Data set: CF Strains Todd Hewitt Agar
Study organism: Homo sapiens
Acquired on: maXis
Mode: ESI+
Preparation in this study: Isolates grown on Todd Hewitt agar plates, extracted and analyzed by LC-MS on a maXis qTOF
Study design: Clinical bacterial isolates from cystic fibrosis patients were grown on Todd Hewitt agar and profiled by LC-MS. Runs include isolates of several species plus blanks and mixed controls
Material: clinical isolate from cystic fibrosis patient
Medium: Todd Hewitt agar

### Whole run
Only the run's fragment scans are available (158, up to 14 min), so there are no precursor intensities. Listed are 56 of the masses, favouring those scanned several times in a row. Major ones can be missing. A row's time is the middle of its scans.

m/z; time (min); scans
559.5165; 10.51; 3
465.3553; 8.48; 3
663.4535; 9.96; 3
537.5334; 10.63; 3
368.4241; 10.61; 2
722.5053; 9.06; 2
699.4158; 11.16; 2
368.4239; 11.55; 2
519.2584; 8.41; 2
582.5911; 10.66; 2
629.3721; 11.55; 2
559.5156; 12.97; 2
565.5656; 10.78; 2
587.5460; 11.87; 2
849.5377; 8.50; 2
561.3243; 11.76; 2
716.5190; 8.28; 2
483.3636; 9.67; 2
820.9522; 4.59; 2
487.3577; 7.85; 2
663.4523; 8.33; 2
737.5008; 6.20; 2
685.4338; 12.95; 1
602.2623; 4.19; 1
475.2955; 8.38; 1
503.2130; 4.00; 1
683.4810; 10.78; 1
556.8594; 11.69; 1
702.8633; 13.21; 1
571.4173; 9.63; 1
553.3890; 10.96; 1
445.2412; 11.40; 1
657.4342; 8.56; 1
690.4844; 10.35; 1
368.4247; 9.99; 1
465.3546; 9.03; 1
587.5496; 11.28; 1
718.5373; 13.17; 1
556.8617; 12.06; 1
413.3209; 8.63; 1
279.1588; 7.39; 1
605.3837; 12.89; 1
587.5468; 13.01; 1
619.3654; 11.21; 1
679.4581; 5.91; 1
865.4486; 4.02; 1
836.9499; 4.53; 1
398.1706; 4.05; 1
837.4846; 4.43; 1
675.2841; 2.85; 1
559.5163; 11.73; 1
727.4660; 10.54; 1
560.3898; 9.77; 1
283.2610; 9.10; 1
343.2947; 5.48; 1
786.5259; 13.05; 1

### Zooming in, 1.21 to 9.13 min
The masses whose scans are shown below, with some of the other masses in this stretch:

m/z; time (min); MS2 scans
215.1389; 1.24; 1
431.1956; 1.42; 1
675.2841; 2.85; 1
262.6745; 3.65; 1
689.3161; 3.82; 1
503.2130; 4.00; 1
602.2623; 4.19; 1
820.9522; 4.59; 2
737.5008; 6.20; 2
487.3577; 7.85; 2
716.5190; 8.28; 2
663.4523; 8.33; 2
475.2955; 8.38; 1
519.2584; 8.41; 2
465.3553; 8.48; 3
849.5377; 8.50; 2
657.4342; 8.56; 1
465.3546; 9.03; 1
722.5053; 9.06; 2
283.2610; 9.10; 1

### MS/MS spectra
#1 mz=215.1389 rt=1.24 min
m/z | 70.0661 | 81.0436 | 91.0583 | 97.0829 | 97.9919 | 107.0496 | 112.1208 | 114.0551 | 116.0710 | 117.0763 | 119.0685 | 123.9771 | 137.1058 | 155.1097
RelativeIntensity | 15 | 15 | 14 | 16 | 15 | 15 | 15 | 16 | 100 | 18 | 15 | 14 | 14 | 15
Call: Ion C10H19N2O3+, likely [M+H]+ of C10H18N2O3; structure open. Some main peaks are unassigned, so the spectrum may be mixed.

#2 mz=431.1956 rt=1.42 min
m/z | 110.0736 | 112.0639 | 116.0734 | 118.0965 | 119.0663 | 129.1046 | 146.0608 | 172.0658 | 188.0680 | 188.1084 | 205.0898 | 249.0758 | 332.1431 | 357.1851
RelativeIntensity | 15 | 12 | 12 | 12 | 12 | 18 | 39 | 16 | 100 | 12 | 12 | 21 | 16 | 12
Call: Low-mass fragments fit 118.0965 C4H12N3O+.

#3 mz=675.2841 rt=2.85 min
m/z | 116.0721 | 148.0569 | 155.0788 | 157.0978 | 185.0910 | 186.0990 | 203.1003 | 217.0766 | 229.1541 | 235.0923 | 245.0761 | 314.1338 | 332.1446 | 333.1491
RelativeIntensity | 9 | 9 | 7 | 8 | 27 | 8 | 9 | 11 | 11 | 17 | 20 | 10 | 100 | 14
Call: Ion C27H43N6O14+, likely [M+H]+ of C27H42N6O14; structure open. This scan alone may not settle the call.
Peak formulas, by exact mass: m/z 157.0978 C7H13N2O2+; m/z 185.0910 C8H13N2O3+; m/z 186.0990 C6H12N5O2+; m/z 229.1541 C11H21N2O3+; m/z 314.1338 C13H20N3O6+

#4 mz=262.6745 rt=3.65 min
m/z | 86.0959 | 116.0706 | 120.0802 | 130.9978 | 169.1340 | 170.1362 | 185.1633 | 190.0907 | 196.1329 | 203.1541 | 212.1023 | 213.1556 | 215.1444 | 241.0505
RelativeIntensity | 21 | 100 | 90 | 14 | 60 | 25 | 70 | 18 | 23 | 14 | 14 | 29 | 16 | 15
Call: Unknown.

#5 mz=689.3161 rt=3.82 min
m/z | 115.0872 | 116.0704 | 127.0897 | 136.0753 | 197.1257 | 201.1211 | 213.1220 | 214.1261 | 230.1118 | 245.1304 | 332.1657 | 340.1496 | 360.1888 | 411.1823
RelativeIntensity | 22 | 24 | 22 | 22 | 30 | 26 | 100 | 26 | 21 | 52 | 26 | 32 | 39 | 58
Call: Low-mass fragments fit 116.0704 C5H10NO2+, 115.0872 C5H11N2O+.

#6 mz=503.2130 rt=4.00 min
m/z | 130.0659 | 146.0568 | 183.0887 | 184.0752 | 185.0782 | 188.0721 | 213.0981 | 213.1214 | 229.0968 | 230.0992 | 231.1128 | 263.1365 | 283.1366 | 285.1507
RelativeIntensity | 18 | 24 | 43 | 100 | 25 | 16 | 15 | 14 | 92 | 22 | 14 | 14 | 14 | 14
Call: Low-mass fragments fit 130.0659 C9H8N+.

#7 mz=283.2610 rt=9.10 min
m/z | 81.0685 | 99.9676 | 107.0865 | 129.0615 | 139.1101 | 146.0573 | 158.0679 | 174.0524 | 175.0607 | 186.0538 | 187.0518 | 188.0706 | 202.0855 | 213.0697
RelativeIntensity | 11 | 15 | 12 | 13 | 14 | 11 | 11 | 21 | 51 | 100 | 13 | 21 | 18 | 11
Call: Ion formula probably C18H35O2+. This scan alone may not settle the call. Some main peaks are unassigned, so the spectrum may be mixed.

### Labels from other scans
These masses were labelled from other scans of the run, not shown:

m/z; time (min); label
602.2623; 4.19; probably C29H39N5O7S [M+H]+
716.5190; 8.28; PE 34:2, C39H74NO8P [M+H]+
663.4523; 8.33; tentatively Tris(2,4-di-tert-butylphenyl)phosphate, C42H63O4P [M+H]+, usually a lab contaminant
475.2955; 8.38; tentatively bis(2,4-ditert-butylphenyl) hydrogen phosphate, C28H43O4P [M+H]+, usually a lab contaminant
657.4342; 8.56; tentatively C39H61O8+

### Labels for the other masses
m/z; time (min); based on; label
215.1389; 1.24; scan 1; probably C10H18N2O3 [M+H]+ (the spectrum may be mixed)
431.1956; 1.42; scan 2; unknown
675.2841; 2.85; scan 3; probably C27H42N6O14 [M+H]+
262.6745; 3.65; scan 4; unknown
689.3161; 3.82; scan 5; unknown
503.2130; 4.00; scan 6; unknown
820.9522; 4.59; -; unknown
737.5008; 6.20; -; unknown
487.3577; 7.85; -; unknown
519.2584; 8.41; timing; probably [M+2Na-H]+ of the molecule that gives 475.2955 (C28H43O4P), usually a lab contaminant
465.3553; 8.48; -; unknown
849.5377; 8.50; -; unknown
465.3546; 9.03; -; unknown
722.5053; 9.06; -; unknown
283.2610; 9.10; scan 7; tentatively C18H35O2+ (the spectrum may be mixed)

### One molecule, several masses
- At 8.38 min, 2 masses probably come from one molecule, tentatively bis(2,4-ditert-butylphenyl) hydrogen phosphate (C28H43O4P), usually a lab contaminant: 475.2955 [M+H]+ and 519.2584 [M+2Na-H]+.